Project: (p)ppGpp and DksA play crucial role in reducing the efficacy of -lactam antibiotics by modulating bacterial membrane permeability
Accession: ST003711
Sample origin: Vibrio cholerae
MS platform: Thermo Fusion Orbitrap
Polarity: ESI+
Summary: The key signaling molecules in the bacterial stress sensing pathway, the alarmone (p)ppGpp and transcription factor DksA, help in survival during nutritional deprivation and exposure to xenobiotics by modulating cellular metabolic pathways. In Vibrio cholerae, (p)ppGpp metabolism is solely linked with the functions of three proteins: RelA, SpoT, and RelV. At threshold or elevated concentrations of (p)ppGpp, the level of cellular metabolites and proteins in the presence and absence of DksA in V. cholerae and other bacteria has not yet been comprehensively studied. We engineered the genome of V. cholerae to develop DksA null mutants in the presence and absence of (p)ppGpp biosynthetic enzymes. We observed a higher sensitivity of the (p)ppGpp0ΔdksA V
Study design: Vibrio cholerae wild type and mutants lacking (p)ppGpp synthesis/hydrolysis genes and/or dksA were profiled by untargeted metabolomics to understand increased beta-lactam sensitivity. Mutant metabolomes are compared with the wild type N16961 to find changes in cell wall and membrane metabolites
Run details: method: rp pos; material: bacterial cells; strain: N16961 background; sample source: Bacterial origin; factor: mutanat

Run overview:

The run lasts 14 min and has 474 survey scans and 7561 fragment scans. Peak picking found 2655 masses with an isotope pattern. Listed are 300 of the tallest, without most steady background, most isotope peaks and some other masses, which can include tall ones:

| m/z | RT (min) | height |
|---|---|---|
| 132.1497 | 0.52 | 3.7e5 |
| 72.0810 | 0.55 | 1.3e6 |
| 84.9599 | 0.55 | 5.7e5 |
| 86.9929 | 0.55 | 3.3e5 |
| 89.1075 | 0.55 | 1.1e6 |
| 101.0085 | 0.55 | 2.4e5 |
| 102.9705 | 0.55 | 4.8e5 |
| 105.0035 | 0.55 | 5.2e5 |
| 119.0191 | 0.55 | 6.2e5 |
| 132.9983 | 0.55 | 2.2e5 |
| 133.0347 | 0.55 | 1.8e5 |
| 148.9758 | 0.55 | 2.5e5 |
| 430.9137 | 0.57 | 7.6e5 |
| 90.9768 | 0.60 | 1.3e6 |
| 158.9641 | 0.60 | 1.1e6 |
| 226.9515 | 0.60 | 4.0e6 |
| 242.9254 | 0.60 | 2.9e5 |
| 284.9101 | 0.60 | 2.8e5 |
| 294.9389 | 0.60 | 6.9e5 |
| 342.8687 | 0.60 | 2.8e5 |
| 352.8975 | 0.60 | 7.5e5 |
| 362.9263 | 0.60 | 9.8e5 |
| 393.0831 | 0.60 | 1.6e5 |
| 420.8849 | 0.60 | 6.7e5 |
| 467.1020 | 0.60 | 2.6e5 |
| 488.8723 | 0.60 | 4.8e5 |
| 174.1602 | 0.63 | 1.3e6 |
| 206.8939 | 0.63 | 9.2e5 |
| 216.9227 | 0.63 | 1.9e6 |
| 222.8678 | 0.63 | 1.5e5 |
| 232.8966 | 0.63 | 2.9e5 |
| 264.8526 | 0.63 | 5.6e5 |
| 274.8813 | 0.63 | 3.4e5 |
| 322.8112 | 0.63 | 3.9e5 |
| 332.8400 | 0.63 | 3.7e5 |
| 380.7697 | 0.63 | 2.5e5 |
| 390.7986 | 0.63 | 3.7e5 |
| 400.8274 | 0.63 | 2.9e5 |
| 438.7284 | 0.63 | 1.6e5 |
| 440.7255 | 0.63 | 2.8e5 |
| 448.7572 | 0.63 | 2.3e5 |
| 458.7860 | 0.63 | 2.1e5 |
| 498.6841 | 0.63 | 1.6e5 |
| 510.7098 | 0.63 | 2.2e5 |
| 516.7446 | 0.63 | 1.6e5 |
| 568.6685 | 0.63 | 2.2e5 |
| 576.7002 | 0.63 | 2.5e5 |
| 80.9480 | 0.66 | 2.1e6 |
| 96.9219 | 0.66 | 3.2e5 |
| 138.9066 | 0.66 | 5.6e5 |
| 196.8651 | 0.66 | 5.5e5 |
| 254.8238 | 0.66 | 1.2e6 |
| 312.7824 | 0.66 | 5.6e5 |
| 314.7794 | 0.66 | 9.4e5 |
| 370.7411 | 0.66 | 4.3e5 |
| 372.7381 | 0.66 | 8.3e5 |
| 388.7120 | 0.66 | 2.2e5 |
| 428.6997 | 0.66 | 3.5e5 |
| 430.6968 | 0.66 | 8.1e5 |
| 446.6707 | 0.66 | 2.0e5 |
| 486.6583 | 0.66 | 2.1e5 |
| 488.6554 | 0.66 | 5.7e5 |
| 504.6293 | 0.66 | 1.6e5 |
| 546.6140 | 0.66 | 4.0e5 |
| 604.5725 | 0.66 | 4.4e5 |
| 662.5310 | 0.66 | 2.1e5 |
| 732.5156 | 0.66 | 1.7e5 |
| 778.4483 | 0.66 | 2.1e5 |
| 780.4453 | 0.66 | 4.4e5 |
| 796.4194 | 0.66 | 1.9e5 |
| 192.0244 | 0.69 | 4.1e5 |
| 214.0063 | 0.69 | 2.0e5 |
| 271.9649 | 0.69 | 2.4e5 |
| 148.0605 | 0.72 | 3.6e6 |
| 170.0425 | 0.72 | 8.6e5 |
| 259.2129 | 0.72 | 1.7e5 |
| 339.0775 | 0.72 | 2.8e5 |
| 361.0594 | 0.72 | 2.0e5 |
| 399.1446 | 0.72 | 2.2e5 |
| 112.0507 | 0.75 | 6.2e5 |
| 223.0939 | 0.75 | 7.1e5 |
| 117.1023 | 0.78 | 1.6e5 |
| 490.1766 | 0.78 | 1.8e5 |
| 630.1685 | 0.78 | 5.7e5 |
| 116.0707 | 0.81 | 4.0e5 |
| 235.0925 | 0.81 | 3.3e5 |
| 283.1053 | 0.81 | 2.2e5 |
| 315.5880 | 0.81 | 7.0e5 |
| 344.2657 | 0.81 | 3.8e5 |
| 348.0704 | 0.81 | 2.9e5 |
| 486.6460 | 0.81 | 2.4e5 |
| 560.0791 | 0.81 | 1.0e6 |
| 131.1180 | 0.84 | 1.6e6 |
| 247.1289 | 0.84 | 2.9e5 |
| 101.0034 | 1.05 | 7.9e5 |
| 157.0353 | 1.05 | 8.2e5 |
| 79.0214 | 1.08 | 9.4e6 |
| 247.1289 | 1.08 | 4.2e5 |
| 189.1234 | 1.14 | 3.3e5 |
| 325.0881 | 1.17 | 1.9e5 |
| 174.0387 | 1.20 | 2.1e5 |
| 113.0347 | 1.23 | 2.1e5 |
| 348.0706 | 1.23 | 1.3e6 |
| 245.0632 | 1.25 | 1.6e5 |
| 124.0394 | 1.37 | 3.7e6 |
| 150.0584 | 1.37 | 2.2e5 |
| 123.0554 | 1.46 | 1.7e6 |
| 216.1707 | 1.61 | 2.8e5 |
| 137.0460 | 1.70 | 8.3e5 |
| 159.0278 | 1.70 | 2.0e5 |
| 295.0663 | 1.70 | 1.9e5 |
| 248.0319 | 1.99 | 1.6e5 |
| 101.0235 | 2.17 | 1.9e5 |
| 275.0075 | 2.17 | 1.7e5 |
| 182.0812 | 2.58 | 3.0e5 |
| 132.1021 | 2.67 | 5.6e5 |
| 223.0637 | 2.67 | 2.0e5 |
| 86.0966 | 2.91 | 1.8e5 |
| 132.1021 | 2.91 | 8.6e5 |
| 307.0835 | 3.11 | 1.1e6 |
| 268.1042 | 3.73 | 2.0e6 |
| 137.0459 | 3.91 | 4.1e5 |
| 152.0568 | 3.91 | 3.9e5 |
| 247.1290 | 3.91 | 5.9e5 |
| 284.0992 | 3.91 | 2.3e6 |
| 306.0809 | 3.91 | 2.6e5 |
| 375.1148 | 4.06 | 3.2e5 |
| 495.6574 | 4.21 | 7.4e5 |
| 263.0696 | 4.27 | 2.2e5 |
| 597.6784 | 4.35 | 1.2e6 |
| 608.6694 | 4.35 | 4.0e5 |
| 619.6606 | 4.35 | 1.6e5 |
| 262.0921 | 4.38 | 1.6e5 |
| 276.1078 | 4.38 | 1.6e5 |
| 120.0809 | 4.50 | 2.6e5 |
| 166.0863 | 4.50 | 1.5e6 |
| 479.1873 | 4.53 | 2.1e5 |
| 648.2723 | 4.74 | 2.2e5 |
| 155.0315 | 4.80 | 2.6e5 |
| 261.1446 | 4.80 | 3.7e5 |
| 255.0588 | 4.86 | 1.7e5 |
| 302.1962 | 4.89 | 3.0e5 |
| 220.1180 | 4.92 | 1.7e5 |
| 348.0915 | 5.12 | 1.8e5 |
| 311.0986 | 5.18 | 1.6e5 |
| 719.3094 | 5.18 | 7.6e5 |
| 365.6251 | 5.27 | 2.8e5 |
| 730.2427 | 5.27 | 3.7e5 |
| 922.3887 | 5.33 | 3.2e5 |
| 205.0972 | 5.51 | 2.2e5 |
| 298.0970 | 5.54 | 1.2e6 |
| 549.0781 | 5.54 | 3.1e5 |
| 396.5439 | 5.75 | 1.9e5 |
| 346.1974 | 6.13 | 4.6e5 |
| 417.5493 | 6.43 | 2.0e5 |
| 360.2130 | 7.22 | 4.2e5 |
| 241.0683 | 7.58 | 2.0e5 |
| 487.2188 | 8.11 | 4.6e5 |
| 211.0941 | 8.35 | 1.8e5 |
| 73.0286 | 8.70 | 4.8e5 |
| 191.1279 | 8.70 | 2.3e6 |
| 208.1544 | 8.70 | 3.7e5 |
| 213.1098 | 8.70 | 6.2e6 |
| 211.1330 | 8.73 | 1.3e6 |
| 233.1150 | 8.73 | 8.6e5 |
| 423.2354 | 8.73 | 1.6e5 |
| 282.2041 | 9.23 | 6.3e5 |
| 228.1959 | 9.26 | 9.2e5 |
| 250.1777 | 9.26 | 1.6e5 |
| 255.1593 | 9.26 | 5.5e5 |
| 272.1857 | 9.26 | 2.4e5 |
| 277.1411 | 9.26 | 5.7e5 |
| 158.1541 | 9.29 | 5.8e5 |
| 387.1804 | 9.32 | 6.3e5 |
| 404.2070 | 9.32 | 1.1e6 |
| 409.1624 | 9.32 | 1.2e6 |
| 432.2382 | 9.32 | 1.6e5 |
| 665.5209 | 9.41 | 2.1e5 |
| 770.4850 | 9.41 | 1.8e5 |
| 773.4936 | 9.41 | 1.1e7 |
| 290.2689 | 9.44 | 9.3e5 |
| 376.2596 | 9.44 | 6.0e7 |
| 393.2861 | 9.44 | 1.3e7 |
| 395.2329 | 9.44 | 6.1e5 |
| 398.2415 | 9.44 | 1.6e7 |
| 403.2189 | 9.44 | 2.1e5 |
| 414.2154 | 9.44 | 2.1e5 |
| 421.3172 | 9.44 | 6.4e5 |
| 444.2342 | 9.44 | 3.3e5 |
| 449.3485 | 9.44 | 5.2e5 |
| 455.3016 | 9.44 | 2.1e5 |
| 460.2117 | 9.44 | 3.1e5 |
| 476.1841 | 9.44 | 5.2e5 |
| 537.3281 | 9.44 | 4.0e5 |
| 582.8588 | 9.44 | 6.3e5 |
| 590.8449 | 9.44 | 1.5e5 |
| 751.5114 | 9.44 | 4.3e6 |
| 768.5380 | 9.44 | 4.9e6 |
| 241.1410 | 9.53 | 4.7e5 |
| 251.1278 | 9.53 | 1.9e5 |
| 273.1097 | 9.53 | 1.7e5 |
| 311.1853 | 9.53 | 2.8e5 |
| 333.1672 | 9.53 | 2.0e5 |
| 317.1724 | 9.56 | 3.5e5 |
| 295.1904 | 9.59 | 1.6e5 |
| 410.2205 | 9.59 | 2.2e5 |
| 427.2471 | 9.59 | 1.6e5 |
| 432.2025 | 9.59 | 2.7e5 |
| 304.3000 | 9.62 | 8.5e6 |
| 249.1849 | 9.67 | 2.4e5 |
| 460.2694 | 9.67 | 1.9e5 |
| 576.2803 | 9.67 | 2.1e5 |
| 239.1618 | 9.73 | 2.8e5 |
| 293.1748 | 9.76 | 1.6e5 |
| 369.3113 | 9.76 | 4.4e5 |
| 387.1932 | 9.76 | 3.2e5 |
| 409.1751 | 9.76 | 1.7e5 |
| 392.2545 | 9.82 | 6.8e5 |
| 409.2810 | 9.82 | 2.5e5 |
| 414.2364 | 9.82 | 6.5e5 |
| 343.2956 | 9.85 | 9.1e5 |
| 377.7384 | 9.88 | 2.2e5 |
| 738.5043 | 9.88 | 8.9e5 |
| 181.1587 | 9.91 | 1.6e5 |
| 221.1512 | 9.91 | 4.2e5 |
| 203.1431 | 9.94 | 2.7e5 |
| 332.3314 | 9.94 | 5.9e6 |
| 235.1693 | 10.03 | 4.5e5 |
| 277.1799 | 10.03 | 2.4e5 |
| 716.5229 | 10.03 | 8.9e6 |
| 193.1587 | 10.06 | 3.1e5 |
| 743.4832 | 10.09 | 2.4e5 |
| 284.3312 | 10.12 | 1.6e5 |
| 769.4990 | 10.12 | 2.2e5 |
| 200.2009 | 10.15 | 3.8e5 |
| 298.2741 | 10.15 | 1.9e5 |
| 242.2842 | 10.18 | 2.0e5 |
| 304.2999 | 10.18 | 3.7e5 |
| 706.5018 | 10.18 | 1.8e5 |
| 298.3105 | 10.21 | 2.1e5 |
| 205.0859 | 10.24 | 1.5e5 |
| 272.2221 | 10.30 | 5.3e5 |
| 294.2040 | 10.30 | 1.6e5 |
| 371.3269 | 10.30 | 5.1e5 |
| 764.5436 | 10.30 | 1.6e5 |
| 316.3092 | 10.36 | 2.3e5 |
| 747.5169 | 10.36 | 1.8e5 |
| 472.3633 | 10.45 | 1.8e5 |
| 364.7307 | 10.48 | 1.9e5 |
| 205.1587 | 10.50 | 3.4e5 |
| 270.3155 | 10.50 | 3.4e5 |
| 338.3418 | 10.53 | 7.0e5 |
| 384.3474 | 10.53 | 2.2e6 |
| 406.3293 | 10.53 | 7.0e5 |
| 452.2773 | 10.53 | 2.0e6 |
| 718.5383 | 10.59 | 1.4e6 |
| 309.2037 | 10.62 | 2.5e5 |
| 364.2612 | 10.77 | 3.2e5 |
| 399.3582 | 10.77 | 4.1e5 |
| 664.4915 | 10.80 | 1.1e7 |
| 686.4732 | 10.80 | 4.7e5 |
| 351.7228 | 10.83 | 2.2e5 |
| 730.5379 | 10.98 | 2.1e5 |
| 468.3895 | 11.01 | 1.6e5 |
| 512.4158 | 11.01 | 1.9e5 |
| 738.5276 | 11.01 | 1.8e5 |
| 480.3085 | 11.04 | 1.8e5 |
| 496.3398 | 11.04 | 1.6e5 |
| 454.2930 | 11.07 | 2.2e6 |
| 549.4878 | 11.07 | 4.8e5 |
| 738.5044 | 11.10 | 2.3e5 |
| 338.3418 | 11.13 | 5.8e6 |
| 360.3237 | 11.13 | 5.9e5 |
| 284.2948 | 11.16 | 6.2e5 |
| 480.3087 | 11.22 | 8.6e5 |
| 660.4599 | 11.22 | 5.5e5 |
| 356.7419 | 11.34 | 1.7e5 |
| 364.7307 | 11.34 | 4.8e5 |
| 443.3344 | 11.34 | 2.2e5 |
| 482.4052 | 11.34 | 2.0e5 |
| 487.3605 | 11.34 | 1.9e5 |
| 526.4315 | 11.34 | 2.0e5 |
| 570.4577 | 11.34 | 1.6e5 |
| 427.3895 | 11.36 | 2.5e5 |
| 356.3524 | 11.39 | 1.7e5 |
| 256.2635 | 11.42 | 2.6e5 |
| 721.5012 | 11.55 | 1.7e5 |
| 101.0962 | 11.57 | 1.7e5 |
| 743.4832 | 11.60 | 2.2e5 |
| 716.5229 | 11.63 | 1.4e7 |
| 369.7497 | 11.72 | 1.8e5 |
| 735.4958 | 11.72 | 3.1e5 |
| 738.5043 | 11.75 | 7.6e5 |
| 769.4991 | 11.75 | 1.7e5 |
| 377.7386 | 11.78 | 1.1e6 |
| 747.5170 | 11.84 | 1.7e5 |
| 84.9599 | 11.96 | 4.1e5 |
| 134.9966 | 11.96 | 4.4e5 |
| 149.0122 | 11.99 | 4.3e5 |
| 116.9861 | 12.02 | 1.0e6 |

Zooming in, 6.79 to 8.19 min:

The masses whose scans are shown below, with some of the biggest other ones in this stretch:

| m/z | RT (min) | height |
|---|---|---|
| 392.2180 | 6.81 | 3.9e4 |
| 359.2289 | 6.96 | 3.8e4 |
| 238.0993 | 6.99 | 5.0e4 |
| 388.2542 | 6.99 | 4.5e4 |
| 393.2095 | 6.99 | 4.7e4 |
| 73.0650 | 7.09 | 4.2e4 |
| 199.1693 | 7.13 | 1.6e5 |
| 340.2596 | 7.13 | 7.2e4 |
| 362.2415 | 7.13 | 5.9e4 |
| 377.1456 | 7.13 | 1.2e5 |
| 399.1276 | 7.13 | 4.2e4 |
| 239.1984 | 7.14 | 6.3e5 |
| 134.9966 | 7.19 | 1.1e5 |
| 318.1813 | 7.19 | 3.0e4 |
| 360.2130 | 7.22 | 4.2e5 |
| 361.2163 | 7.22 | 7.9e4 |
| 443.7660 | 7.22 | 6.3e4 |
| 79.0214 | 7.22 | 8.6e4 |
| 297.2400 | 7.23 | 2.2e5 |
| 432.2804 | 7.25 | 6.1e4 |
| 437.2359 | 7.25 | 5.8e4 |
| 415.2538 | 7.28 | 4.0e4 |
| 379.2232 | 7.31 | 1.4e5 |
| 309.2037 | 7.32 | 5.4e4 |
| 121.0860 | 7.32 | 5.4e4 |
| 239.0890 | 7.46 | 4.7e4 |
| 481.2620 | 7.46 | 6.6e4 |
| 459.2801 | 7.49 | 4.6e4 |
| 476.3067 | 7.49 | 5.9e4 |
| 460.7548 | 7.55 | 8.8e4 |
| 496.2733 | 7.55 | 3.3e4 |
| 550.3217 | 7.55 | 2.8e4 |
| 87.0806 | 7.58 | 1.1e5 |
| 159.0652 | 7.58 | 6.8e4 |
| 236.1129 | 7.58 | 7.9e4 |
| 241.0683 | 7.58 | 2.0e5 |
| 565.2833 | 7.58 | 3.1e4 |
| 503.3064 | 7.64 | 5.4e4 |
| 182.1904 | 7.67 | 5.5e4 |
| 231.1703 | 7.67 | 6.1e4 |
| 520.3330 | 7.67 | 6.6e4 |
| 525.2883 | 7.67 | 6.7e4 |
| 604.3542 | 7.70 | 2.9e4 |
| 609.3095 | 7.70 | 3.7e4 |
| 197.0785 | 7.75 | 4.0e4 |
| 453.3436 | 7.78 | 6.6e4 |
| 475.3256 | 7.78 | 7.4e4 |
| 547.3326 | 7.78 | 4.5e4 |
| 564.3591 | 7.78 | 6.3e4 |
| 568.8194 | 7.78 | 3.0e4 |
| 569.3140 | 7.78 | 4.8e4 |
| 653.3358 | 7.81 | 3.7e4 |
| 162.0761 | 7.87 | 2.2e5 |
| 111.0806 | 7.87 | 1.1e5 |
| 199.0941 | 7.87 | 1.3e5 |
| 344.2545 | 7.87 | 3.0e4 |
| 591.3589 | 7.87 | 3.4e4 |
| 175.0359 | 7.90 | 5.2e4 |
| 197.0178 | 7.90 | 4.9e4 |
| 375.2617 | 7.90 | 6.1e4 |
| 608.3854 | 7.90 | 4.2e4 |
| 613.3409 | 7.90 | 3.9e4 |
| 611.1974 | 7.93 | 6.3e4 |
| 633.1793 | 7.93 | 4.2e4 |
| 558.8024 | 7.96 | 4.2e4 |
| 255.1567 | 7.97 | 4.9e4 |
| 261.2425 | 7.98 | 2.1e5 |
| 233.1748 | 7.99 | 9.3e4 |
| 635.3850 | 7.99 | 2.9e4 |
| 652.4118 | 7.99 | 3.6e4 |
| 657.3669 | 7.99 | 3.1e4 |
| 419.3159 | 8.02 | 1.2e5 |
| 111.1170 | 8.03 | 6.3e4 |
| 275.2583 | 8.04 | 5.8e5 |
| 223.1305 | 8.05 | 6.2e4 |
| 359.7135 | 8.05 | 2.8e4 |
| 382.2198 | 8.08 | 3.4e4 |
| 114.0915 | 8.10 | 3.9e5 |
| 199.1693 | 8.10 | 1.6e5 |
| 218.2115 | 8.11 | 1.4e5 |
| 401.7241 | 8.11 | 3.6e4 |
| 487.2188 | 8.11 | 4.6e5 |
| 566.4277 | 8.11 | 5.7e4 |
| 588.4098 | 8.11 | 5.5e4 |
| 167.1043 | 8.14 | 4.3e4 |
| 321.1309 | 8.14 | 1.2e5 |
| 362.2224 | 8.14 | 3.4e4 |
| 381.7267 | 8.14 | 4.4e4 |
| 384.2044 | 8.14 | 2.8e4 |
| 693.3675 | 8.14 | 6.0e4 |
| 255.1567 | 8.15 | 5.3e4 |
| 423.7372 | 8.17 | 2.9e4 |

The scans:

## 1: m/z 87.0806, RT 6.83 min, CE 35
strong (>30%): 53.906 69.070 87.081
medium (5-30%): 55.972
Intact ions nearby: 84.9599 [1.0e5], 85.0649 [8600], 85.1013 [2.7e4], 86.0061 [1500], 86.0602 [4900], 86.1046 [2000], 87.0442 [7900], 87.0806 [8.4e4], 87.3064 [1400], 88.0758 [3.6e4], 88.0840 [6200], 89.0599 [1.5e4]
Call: Composition C5H11O+; not identified further.
Peaks: 87.081 C5H11O+ precursor; 69.070 C5H9+ (H2O lost)
Candidates for C5H10O [M+H]+, with the chance of each: Cyclopentanol, OC1CCCC1 33%; 2-methyl-3-buten-2-ol, C=CC(C)(C)O 5%; 2-Methyltetrahydrofuran, CC1CCCO1 4%; none of these 58%

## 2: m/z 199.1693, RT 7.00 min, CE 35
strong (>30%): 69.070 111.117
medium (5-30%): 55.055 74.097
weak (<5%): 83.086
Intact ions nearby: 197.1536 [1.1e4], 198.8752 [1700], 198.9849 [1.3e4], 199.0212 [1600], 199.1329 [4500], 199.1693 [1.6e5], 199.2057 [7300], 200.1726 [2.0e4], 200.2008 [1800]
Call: Composition C12H23O2+; not identified further.
Peaks: 111.117 C8H15+ (C4H8O2 lost); 83.086 C6H11+; 69.070 C5H9+; 55.055 C4H7+

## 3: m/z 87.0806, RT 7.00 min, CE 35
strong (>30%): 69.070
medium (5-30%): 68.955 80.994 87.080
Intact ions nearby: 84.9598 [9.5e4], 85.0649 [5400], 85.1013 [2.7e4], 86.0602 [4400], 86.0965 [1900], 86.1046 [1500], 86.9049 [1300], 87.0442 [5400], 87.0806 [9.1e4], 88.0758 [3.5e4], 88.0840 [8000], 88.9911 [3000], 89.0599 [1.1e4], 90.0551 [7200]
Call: Composition C5H11O+; not identified further.
Peaks: 87.080 C5H11O+ precursor; 69.070 C5H9+ (H2O lost)
Candidates for C5H10O [M+H]+, with the chance of each: Cyclopentanol, OC1CCCC1 7%; 2-methyl-3-buten-2-ol, C=CC(C)(C)O 7%; 2-Methyltetrahydrofuran, CC1CCCO1 4%; none of these 82%

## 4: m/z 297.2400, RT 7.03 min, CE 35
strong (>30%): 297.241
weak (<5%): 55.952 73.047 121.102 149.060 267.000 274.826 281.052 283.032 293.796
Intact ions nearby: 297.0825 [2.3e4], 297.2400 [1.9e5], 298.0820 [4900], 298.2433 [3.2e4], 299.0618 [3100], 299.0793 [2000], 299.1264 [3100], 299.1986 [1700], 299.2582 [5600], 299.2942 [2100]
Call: Composition C16H34NaO3+; not identified further. This ion alone may not settle the call.

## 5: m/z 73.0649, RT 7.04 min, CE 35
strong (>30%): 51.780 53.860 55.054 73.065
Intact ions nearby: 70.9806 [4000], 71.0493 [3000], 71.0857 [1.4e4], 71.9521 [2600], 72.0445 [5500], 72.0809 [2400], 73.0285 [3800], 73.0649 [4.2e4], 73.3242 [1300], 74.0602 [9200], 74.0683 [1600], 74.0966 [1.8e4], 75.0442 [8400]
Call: Composition C4H9O+; not identified further. A better scan would help confirm this.
Peaks: 73.065 C4H9O+ precursor; 55.054 C4H7+ (H2O lost)
Candidates for C4H8O [M+H]+, with the chance of each: 2-methylpropanal, CC(C)C=O 13%; Butanone, CCC(C)=O 7%; Butanal, CCCC=O 4%; none of these 76%

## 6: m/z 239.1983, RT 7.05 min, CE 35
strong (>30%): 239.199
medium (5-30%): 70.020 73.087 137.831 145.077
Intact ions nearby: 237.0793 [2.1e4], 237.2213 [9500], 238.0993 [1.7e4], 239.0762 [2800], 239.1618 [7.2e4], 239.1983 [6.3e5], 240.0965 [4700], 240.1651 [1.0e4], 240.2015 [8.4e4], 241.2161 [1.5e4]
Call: Reads as siloxane background ion. A better scan would help confirm this.

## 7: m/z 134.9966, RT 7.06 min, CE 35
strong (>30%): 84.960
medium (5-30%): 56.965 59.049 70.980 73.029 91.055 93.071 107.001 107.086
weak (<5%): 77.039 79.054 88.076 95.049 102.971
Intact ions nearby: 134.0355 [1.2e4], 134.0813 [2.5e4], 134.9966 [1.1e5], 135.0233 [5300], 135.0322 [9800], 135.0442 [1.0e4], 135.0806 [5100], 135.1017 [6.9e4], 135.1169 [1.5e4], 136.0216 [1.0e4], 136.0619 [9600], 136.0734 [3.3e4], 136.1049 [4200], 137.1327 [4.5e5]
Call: Reads as calcium adduct ion (CaC2H7O4+). The spectrum may be mixed.

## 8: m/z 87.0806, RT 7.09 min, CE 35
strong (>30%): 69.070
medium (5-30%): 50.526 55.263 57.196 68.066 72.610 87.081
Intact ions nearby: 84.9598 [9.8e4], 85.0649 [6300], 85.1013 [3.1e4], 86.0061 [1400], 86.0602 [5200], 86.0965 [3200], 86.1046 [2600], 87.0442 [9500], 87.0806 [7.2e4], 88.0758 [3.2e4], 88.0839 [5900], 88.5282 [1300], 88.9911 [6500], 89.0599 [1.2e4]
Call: Composition C5H11O+; not identified further. A better scan would help confirm this.

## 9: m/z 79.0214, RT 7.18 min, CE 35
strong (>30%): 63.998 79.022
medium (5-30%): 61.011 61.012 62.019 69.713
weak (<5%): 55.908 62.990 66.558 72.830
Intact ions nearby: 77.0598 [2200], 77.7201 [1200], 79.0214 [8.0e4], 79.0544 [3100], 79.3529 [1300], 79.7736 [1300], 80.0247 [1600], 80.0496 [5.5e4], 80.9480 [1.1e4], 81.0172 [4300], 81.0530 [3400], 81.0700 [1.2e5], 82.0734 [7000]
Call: Likely Dimethyl sulfoxide, C[S+](C)[O-] (C2H6OS, [M+H]+). A better scan would help confirm this.
Peaks: 79.022 C2H7OS+ precursor; 62.990 CH3OS+ (CH4 lost); 61.011 C2H5S+ (H2O lost)
Candidates for C2H6OS [M+H]+, with the chance of each: Dimethyl sulfoxide, C[S+](C)[O-] 84%; none of these 16%

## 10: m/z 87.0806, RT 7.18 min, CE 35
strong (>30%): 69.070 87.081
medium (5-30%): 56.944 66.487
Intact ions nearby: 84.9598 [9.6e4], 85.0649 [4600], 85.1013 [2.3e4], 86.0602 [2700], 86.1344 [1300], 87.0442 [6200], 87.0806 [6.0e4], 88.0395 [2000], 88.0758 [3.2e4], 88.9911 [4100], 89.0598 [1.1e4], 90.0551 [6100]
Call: Composition C5H11O+; not identified further.
Peaks: 87.081 C5H11O+ precursor; 69.070 C5H9+ (H2O lost)
Candidates for C5H10O [M+H]+, with the chance of each: Cyclopentanol, OC1CCCC1 7%; 2-methyl-3-buten-2-ol, C=CC(C)(C)O 6%; none of these 87%

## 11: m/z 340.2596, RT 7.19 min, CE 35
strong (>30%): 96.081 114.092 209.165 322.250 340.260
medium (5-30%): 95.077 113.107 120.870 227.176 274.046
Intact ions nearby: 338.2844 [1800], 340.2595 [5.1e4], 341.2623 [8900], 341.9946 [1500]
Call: Likely O=C1CCCCCNC(=O)CCCCCNC(=O)CCCCCN1 (C18H33N3O3, [M+H]+). Class: Lactams.
Peaks: 340.260 C18H34N3O3+ precursor; 322.250 C18H32N3O2+ (H2O lost); 227.176 C12H23N2O2+; 209.165 C12H21N2O+; 114.092 C6H12NO+; 113.107 C6H13N2+; 96.081 C6H10N+
Candidates for C18H33N3O3 [M+H]+, with the chance of each: O=C1CCCCCNC(=O)CCCCCNC(=O)CCCCCN1 74%; none of these 26%

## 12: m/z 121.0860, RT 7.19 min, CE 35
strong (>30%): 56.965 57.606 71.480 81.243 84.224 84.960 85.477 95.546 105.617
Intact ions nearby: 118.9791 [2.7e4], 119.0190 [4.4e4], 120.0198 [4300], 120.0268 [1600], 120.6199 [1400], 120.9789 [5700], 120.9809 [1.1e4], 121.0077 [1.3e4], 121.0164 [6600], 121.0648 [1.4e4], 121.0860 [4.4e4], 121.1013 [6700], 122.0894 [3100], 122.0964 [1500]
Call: Best ion formula, uncertain: C5H13O3+. Much of the strong signal is not assigned to this ion. The spectrum may be mixed.

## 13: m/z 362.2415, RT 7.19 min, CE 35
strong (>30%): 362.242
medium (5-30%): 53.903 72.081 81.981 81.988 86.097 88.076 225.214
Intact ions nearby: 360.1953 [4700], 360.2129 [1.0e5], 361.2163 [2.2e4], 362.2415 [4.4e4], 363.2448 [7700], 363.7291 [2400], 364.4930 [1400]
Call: Comes out with scan 11, and together they fit one molecule, C18H33N3O3, as [M+H]+ there and [M+Na]+ here. Likely O=C1CCCCCNC(=O)CCCCCNC(=O)CCCCCN1 (C18H33N3O3, [M+Na]+). This ion alone may not settle the call.
Peaks: 362.242 C18H33N3NaO3+ precursor; 88.076 C4H10NO+; 86.097 C5H12N+; 72.081 C4H10N+

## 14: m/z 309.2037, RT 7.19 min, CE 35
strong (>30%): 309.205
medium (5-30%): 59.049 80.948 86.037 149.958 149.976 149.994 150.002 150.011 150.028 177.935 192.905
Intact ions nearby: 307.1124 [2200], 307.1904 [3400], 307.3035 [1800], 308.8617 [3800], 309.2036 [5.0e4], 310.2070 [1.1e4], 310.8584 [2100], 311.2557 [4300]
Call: Composition C16H30NaO4+; not identified further. This ion alone may not settle the call.

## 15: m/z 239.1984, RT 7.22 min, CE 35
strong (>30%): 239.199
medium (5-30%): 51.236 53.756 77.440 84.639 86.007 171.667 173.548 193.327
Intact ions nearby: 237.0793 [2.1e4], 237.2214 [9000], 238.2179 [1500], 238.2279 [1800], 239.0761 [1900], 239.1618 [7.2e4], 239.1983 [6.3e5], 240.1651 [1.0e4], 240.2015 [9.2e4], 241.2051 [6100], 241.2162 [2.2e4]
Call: Reads as siloxane background ion. A better scan would help confirm this.

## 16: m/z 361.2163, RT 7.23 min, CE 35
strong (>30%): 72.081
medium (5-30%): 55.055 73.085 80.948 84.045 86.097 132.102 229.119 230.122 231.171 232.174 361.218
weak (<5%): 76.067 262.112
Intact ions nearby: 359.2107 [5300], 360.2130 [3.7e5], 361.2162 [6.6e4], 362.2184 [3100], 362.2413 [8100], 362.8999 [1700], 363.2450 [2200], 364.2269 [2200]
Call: Best ion formula, uncertain: C16H30N3O6+. What was isolated is the M+1 isotope of that ion.

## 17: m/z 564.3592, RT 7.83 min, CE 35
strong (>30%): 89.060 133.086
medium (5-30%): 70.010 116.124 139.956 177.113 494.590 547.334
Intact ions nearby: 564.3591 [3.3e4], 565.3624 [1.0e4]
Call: C24H50O13, seen as [M+NH4]+; assigned to dodecaethylene glycol, OCCOCCOCCOCCOCCOCCOCCOCCOCCOCCOCCOCCO.
Peaks: 547.334 C24H51O13+ (NH3 lost); 177.113 C8H17O4+; 133.086 C6H13O3+; 89.060 C4H9O2+
Candidates for C24H50O13 [M+NH4]+, with the chance of each: dodecaethylene glycol, OCCOCCOCCOCCOCCOCCOCCOCCOCCOCCOCCOCCO 92%; none of these 8%

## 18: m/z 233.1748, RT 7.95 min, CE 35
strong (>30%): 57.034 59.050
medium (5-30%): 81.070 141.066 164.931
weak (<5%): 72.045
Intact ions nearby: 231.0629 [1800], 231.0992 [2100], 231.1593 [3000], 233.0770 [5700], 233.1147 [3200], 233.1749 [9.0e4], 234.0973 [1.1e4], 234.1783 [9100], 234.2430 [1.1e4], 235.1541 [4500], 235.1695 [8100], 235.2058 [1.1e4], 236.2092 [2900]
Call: Composition C12H25O4+; not identified further.
Peaks: 81.070 C6H9+; 59.050 C3H7O+; 57.034 C3H5O+
Candidates, with the chance of each: C=CCOCC(C)OCC(C)OCC(C)O as [M+H]+ 5%; Tetrapropylene glycol, CC(O)COC(C)COC(C)COC(C)CO as [M+H-H2O]+ 5%; none of these 90%

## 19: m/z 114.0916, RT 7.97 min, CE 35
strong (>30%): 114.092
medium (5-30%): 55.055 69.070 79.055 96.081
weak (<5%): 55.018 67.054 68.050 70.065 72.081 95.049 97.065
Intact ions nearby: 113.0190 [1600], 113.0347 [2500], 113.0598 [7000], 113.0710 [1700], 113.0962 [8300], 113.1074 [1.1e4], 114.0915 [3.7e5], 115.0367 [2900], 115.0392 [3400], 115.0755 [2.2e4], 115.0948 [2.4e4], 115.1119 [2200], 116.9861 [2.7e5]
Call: Composition C6H12NO+; not identified further.
Peaks: 114.092 C6H12NO+ precursor; 97.065 C6H9O+ (NH3 lost); 96.081 C6H10N+ (H2O lost); 79.055 C6H7+ (H2O + NH3 lost); 72.081 C4H10N+ (C2H2O lost); 70.065 C4H8N+ (C2H4O lost); 69.070 C5H9+ (CH3NO lost); 68.050 C4H6N+ (C2H6O lost); 67.054 C5H7+ (CH5NO lost); 55.055 C4H7+ (C2H5NO lost); 55.018 C3H3O+ (C3H9N lost)

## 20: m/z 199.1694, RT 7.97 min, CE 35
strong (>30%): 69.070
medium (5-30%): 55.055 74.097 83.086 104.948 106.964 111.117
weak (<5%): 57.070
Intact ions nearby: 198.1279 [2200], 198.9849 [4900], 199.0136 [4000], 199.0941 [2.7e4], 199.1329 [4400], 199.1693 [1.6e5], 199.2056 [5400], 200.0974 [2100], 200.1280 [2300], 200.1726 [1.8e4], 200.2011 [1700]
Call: Composition C12H23O2+; not identified further.
Peaks: 111.117 C8H15+ (C4H8O2 lost); 83.086 C6H11+; 69.070 C5H9+; 57.070 C4H9+; 55.055 C4H7+

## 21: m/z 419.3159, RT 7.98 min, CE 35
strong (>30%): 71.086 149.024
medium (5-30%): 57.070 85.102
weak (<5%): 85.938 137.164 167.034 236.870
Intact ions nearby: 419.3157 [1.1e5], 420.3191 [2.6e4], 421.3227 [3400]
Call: Formula C26H42O4 ([M+H]+), rings plus double bonds: 6. No structure assigned.
Peaks: 167.034 C8H7O4+; 149.024 C8H5O3+; 85.102 C6H13+; 71.086 C5H11+; 57.070 C4H9+

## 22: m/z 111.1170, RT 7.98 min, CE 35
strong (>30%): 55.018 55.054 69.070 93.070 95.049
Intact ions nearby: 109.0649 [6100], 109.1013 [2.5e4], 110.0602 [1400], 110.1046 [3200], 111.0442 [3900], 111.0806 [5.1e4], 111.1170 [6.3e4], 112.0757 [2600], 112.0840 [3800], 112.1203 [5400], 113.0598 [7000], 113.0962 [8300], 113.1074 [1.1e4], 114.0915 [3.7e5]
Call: Composition C8H15+; not identified further.
Peaks: 69.070 C5H9+ (C3H6 lost); 55.054 C4H7+ (C4H8 lost)

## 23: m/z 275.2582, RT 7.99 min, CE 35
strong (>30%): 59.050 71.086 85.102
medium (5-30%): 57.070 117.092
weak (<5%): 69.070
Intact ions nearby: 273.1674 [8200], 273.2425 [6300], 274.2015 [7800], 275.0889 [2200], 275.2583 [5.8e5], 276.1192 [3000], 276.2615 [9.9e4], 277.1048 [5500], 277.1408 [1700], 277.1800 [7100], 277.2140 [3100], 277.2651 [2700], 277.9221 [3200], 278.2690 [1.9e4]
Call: Ion C16H35O3+, likely [M+H]+ of C16H34O3; structure open.
Peaks: 117.092 C6H13O2+; 85.102 C6H13+; 71.086 C5H11+; 69.070 C5H9+; 59.050 C3H7O+; 57.070 C4H9+
Candidates for C16H34O3 [M+H]+, with the chance of each: 1-(1-decoxypropan-2-yloxy)propan-2-ol, CCCCCCCCCCOCC(C)OCC(C)O 11%; CC(C)CCCC(C)CCOCC(C)OCC(C)O (in silico) 8%; none of these 81%

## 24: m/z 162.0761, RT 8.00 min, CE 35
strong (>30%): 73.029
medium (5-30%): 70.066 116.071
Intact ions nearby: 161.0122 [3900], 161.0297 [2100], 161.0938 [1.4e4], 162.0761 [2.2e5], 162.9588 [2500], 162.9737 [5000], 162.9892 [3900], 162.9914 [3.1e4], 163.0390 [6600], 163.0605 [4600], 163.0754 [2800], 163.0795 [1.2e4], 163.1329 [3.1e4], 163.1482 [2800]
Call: Composition C6H12NO4+; not identified further.
Peaks: 116.071 C5H10NO2+ (CH2O2 lost); 73.029 C3H5O2+ (C3H7NO2 lost); 70.066 C4H8N+ (C2H4O4 lost)

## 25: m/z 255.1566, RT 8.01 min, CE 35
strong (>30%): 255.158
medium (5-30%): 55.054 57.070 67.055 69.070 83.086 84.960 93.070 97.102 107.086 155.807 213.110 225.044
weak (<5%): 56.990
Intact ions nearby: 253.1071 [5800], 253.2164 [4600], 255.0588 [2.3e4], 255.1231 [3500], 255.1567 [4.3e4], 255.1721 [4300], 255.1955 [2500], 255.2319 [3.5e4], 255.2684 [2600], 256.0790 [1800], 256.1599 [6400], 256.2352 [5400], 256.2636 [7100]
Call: Composition C12H24NaO4+; not identified further. This ion alone may not settle the call.
Peaks: 255.158 C12H24NaO4+ precursor; 213.110 C9H18NaO4+ (C3H6 lost); 107.086 C8H11+; 97.102 C7H13+; 93.070 C7H9+; 83.086 C6H11+; 69.070 C5H9+; 67.055 C5H7+; 57.070 C4H9+; 55.054 C4H7+

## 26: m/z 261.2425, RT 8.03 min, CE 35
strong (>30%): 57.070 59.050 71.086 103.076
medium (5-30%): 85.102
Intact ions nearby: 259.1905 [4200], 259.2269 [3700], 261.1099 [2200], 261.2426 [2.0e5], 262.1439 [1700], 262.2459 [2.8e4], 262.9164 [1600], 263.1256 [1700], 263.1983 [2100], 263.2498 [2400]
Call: Ion C15H33O3+, likely [M+H]+ of C15H32O3; structure open.
Peaks: 103.076 C5H11O2+; 85.102 C6H13+; 71.086 C5H11+; 59.050 C3H7O+; 57.070 C4H9+
Candidates for C15H32O3 [M+H]+, with the chance of each: 1-[2-(2-methoxyethoxy)ethoxy]decane, CCCCCCCCCCOCCOCCOC 45%; none of these 55%

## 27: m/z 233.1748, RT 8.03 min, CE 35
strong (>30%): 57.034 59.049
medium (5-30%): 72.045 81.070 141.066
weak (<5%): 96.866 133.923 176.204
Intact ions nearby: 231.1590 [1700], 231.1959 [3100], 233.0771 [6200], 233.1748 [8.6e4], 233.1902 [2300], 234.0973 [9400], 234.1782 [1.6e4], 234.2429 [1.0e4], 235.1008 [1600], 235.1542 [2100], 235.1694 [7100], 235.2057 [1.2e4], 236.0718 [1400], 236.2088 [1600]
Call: Composition C12H25O4+; not identified further.
Peaks: 81.070 C6H9+; 59.049 C3H7O+; 57.034 C3H5O+
Candidates, with the chance of each: C=CCOCC(C)OCC(C)OCC(C)O as [M+H]+ 5%; Tetrapropylene glycol, CC(O)COC(C)COC(C)COC(C)CO as [M+H-H2O]+ 5%; none of these 90%

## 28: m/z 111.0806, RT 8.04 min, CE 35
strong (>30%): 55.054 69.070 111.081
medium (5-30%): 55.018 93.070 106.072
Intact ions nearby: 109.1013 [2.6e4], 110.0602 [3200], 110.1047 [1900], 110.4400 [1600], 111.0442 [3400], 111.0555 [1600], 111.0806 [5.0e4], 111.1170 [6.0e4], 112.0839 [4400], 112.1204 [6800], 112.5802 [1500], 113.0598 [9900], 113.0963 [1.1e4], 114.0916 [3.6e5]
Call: Composition C7H11O+; not identified further. Possibly formed in the source.
Peaks: 111.081 C7H11O+ precursor; 93.070 C7H9+ (H2O lost); 69.070 C5H9+ (C2H2O lost); 55.054 C4H7+ (C3H4O lost); 55.018 C3H3O+ (C4H8 lost)

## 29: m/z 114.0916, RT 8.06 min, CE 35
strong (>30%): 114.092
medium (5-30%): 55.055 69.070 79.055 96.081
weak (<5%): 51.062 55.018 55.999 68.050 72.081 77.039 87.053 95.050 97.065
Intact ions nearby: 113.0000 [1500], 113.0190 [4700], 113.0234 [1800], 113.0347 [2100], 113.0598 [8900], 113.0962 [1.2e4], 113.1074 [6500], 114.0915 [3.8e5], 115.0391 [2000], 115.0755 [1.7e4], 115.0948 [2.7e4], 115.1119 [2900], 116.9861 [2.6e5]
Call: Composition C6H12NO+; not identified further.
Peaks: 114.092 C6H12NO+ precursor; 97.065 C6H9O+ (NH3 lost); 96.081 C6H10N+ (H2O lost); 79.055 C6H7+ (H2O + NH3 lost); 72.081 C4H10N+ (C2H2O lost); 69.070 C5H9+ (CH3NO lost); 68.050 C4H6N+ (C2H6O lost); 55.055 C4H7+ (C2H5NO lost); 55.018 C3H3O+ (C3H9N lost)

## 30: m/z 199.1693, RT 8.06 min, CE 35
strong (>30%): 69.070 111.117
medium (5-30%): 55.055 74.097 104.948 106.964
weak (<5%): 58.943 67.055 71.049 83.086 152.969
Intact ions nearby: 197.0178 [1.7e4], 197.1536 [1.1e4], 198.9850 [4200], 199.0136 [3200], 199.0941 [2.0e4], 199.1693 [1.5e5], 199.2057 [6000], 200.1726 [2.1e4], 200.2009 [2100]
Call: Composition C12H23O2+; not identified further.
Peaks: 111.117 C8H15+ (C4H8O2 lost); 83.086 C6H11+; 71.049 C4H7O+; 69.070 C5H9+; 67.055 C5H7+; 55.055 C4H7+

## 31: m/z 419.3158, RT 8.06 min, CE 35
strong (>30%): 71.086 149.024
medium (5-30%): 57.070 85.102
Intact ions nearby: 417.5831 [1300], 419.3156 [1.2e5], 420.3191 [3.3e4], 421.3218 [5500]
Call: C26H43O4+ fits the precursor's mass; [M+H]+ of C26H42O4. Structure not assigned.
Peaks: 149.024 C8H5O3+; 85.102 C6H13+; 71.086 C5H11+; 57.070 C4H9+

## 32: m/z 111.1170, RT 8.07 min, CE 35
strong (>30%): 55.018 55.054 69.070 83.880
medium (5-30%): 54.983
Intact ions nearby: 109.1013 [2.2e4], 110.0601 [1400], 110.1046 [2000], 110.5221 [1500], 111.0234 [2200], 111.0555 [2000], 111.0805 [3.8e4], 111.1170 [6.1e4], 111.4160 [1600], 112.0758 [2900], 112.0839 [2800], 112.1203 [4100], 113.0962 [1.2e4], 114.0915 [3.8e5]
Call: Composition C8H15+; not identified further.
Peaks: 69.070 C5H9+ (C3H6 lost); 55.054 C4H7+ (C4H8 lost)

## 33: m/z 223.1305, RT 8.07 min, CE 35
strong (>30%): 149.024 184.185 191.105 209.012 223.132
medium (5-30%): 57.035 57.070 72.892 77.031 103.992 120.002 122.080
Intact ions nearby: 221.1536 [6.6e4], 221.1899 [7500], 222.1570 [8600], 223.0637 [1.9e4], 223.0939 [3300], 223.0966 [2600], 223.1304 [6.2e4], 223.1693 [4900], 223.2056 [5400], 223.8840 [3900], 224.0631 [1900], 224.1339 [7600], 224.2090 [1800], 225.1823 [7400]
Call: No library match. No confident formula. Mass differences fit CH4O to 191.105. By mass alone: 57.070 C4H9+.

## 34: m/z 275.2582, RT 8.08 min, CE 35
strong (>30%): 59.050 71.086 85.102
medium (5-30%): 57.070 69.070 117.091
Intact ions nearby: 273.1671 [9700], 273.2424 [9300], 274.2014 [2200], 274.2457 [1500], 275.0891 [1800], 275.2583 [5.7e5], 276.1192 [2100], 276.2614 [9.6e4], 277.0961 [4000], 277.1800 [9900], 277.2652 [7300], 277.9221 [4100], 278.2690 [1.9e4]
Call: Ion C16H35O3+, likely [M+H]+ of C16H34O3; structure open.
Peaks: 117.091 C6H13O2+; 85.102 C6H13+; 71.086 C5H11+; 69.070 C5H9+; 59.050 C3H7O+; 57.070 C4H9+
Candidates for C16H34O3 [M+H]+, with the chance of each: 1-(1-decoxypropan-2-yloxy)propan-2-ol, CCCCCCCCCCOCC(C)OCC(C)O 11%; CC(C)CCCC(C)CCOCC(C)OCC(C)O (in silico) 8%; none of these 81%

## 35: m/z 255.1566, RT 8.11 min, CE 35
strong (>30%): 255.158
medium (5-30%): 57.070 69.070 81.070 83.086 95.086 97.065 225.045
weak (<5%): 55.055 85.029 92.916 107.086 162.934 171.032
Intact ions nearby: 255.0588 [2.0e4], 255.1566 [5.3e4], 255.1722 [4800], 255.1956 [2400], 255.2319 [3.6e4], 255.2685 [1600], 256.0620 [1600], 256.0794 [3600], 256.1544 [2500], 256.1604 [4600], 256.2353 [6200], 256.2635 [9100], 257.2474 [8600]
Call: Composition C12H24NaO4+; not identified further. This ion alone may not settle the call.
Peaks: 255.158 C12H24NaO4+ precursor; 107.086 C8H11+; 97.065 C6H9O+; 95.086 C7H11+; 85.029 C4H5O2+; 83.086 C6H11+; 81.070 C6H9+; 69.070 C5H9+; 57.070 C4H9+; 55.055 C4H7+

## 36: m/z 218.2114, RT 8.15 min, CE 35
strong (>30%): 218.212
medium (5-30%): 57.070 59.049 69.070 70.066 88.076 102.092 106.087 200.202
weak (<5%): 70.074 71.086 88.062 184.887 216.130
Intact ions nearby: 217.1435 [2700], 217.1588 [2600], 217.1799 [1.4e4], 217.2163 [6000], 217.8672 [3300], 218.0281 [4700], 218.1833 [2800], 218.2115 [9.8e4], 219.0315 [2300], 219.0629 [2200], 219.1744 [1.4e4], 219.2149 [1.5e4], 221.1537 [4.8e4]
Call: Composition C12H28NO2+; not identified further.
Peaks: 218.212 C12H28NO2+ precursor; 200.202 C12H26NO+ (H2O lost); 106.087 C4H12NO2+; 102.092 C5H12NO+; 88.076 C4H10NO+; 71.086 C5H11+; 70.066 C4H8N+; 69.070 C5H9+; 59.049 C3H7O+; 57.070 C4H9+

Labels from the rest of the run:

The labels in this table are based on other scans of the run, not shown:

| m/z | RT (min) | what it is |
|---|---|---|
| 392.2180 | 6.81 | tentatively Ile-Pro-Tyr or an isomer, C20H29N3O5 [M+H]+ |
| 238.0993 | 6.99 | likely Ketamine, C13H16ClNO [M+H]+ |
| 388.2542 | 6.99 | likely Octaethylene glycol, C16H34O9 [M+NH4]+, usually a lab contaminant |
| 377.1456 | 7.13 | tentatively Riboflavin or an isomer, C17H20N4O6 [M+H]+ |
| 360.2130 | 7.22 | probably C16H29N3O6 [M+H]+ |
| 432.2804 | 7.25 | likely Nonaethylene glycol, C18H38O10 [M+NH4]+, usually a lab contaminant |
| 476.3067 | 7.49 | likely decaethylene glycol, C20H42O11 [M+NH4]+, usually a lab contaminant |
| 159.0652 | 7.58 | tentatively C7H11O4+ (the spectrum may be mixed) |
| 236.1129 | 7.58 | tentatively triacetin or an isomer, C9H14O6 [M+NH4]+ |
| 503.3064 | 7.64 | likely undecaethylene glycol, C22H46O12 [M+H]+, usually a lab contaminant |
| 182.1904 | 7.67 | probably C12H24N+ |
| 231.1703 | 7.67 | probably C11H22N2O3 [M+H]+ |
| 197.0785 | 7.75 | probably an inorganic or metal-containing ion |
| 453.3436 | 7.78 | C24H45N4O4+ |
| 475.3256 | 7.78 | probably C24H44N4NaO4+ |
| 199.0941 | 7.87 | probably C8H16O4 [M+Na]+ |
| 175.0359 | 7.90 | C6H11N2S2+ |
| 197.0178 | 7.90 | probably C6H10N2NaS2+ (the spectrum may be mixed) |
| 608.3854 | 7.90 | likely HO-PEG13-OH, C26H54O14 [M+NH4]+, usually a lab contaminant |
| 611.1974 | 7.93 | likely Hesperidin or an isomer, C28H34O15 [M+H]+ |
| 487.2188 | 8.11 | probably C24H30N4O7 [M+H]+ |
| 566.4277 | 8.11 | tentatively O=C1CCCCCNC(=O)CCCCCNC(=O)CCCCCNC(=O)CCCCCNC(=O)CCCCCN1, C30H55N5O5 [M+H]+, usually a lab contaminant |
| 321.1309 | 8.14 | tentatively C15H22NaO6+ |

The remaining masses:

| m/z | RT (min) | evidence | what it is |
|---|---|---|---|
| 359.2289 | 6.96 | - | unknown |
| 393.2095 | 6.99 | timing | probably [M+Na]+ of the molecule that gives 388.2542 (likely Octaethylene glycol), usually a lab contaminant |
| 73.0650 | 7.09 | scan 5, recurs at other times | probably C4H9O+ (perhaps background, or a peak's tail) |
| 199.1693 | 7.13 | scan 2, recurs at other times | C12H23O2+ (perhaps background, or a peak's tail) |
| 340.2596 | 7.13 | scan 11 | likely O=C1CCCCCNC(=O)CCCCCNC(=O)CCCCCN1, C18H33N3O3 [M+H]+, usually a lab contaminant |
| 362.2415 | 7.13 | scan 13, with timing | probably [M+Na]+ of the molecule that gives 340.2596 (likely O=C1CCCCCNC(=O)CCCCCNC(=O)CCCCCN1), usually a lab contaminant |
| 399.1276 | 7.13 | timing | probably [M+Na]+ of the molecule that gives 377.1456 (tentatively Riboflavin or an isomer) |
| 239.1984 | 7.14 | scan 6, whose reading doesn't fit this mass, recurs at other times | unknown (perhaps background, or a peak's tail) |
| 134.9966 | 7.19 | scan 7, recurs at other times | probably a calcium adduct ion (perhaps background, or a peak's tail) |
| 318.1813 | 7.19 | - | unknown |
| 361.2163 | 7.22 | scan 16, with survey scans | probably an isotope peak of 360.2130 |
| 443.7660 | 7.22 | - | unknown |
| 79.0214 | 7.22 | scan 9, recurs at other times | likely Dimethyl sulfoxide, C2H6OS [M+H]+, usually a lab contaminant (perhaps background, or a peak's tail) |
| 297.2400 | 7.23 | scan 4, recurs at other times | probably C16H34NaO3+ (perhaps background, or a peak's tail) |
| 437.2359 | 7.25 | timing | probably [M+Na]+ of the molecule that gives 432.2804 (likely Nonaethylene glycol), usually a lab contaminant |
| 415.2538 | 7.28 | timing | probably [M+H]+ of the molecule that gives 432.2804 (likely Nonaethylene glycol), usually a lab contaminant |
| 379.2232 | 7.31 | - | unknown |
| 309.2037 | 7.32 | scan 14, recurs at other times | probably C16H30NaO4+ (perhaps background, or a peak's tail) |
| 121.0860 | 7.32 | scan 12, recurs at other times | tentatively C5H13O3+ (the spectrum may be mixed) (perhaps background, or a peak's tail) |
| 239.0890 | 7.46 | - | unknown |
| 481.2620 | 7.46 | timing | probably [M+Na]+ of the molecule that gives 476.3067 (likely decaethylene glycol), usually a lab contaminant |
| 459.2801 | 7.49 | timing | probably [M+H]+ of the molecule that gives 476.3067 (likely decaethylene glycol), usually a lab contaminant |
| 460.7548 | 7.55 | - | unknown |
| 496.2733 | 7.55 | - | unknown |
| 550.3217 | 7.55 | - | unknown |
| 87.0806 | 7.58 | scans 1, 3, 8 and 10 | C5H11O+ |
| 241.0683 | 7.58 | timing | probably [M+Na]+ of the molecule that gives 236.1129 (tentatively triacetin or an isomer) |
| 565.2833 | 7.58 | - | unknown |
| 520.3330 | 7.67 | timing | probably [M+NH4]+ of the molecule that gives 503.3064 (likely undecaethylene glycol), usually a lab contaminant |
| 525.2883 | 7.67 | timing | probably [M+Na]+ of the molecule that gives 503.3064 (likely undecaethylene glycol), usually a lab contaminant |
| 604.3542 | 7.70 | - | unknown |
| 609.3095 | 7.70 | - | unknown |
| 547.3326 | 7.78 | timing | probably [M+H]+ of the molecule that gives 564.3591 (dodecaethylene glycol), usually a lab contaminant |
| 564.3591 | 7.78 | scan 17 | dodecaethylene glycol, C24H50O13 [M+NH4]+, usually a lab contaminant |
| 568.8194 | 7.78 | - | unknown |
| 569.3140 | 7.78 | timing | probably [M+Na]+ of the molecule that gives 564.3591 (dodecaethylene glycol), usually a lab contaminant |
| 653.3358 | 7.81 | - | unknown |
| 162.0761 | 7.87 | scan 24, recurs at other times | C6H12NO4+ (perhaps background, or a peak's tail) |
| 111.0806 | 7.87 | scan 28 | C7H11O+ |
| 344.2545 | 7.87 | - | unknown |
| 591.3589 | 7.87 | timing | probably [M+H]+ of the molecule that gives 608.3854 (likely HO-PEG13-OH), usually a lab contaminant |
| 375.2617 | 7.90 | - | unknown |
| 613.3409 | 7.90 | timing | probably [M+Na]+ of the molecule that gives 608.3854 (likely HO-PEG13-OH), usually a lab contaminant |
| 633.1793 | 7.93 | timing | probably [M+Na]+ of the molecule that gives 611.1974 (likely Hesperidin or an isomer) |
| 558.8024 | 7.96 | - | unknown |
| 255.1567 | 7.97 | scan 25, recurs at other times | probably C12H24NaO4+ (perhaps background, or a peak's tail) |
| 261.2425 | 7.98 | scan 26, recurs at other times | probably C15H32O3 [M+H]+ (perhaps background, or a peak's tail) |
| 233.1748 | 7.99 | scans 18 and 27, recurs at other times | C12H25O4+ (perhaps background, or a peak's tail) |
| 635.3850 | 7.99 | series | probably a PEG-type polymer or detergent, in a series with steps of C2H4O |
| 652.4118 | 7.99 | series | probably a PEG-type polymer or detergent, in a series with steps of C2H4O |
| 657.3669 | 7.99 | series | probably a PEG-type polymer or detergent, in a series with steps of C2H4O |
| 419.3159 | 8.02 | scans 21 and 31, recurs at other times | probably C26H42O4 [M+H]+ (perhaps background, or a peak's tail) |
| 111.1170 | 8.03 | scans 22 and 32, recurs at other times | C8H15+ (perhaps background, or a peak's tail) |
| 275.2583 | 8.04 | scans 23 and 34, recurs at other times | probably C16H34O3 [M+H]+ (perhaps background, or a peak's tail) |
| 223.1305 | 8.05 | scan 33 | unknown |
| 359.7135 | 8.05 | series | probably a PEG-type polymer or detergent, in a series with steps of C2H4O |
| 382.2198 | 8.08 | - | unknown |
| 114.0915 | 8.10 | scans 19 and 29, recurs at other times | C6H12NO+ (perhaps background, or a peak's tail) |
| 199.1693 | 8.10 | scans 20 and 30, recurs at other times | C12H23O2+ (perhaps background, or a peak's tail) |
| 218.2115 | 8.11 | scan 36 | C12H28NO2+ |
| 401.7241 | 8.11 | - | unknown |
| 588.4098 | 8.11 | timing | probably [M+Na]+ of the molecule that gives 566.4277 (C30H55N5O5), usually a lab contaminant |
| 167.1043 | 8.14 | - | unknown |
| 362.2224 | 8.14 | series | probably a PEG-type polymer or detergent, in a series with steps of C2H4O |
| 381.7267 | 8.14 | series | probably a PEG-type polymer or detergent, in a series with steps of C2H4O |
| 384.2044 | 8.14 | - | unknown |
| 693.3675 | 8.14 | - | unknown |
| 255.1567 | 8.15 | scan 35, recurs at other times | probably C12H24NaO4+ (perhaps background, or a peak's tail) |
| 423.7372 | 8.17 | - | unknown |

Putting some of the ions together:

- At 6.99 min, 2 masses probably come from one molecule, likely Octaethylene glycol (C16H34O9), usually a lab contaminant: 388.2542 [M+NH4]+ and 393.2095 [M+Na]+.
- At 7.13 min, 2 masses probably come from one molecule, likely O=C1CCCCCNC(=O)CCCCCNC(=O)CCCCCN1 (C18H33N3O3), usually a lab contaminant: 340.2596 [M+H]+ and 362.2415 [M+Na]+.
- At 7.13 min, 2 masses probably come from one molecule, tentatively Riboflavin or an isomer (C17H20N4O6): 377.1456 [M+H]+ and 399.1276 [M+Na]+.
- At 7.25 min, 3 masses probably come from one molecule, likely Nonaethylene glycol (C18H38O10), usually a lab contaminant: 432.2804 [M+NH4]+, 415.2538 [M+H]+ and 437.2359 [M+Na]+.
- At 7.49 min, 3 masses probably come from one molecule, likely decaethylene glycol (C20H42O11), usually a lab contaminant: 476.3067 [M+NH4]+, 459.2801 [M+H]+ and 481.2620 [M+Na]+.
- At 7.58 min, 2 masses probably come from one molecule, tentatively triacetin or an isomer (C9H14O6): 236.1129 [M+NH4]+ and 241.0683 [M+Na]+.
- At 7.64 min, 3 masses probably come from one molecule, likely undecaethylene glycol (C22H46O12), usually a lab contaminant: 503.3064 [M+H]+, 525.2883 [M+Na]+ and 520.3330 [M+NH4]+.
- At 7.78 min, 3 masses probably come from one molecule, dodecaethylene glycol (C24H50O13), usually a lab contaminant: 564.3591 [M+NH4]+, 547.3326 [M+H]+ and 569.3140 [M+Na]+.
- At 7.90 min, 3 masses probably come from one molecule, likely HO-PEG13-OH (C26H54O14), usually a lab contaminant: 608.3854 [M+NH4]+, 591.3589 [M+H]+ and 613.3409 [M+Na]+.
- At 7.93 min, 2 masses probably come from one molecule, likely Hesperidin or an isomer (C28H34O15): 611.1974 [M+H]+ and 633.1793 [M+Na]+.
- At 8.11 min, 2 masses probably come from one molecule, tentatively O=C1CCCCCNC(=O)CCCCCNC(=O)CCCCCNC(=O)CCCCCNC(=O)CCCCCN1 (C30H55N5O5), usually a lab contaminant: 566.4277 [M+H]+ and 588.4098 [M+Na]+.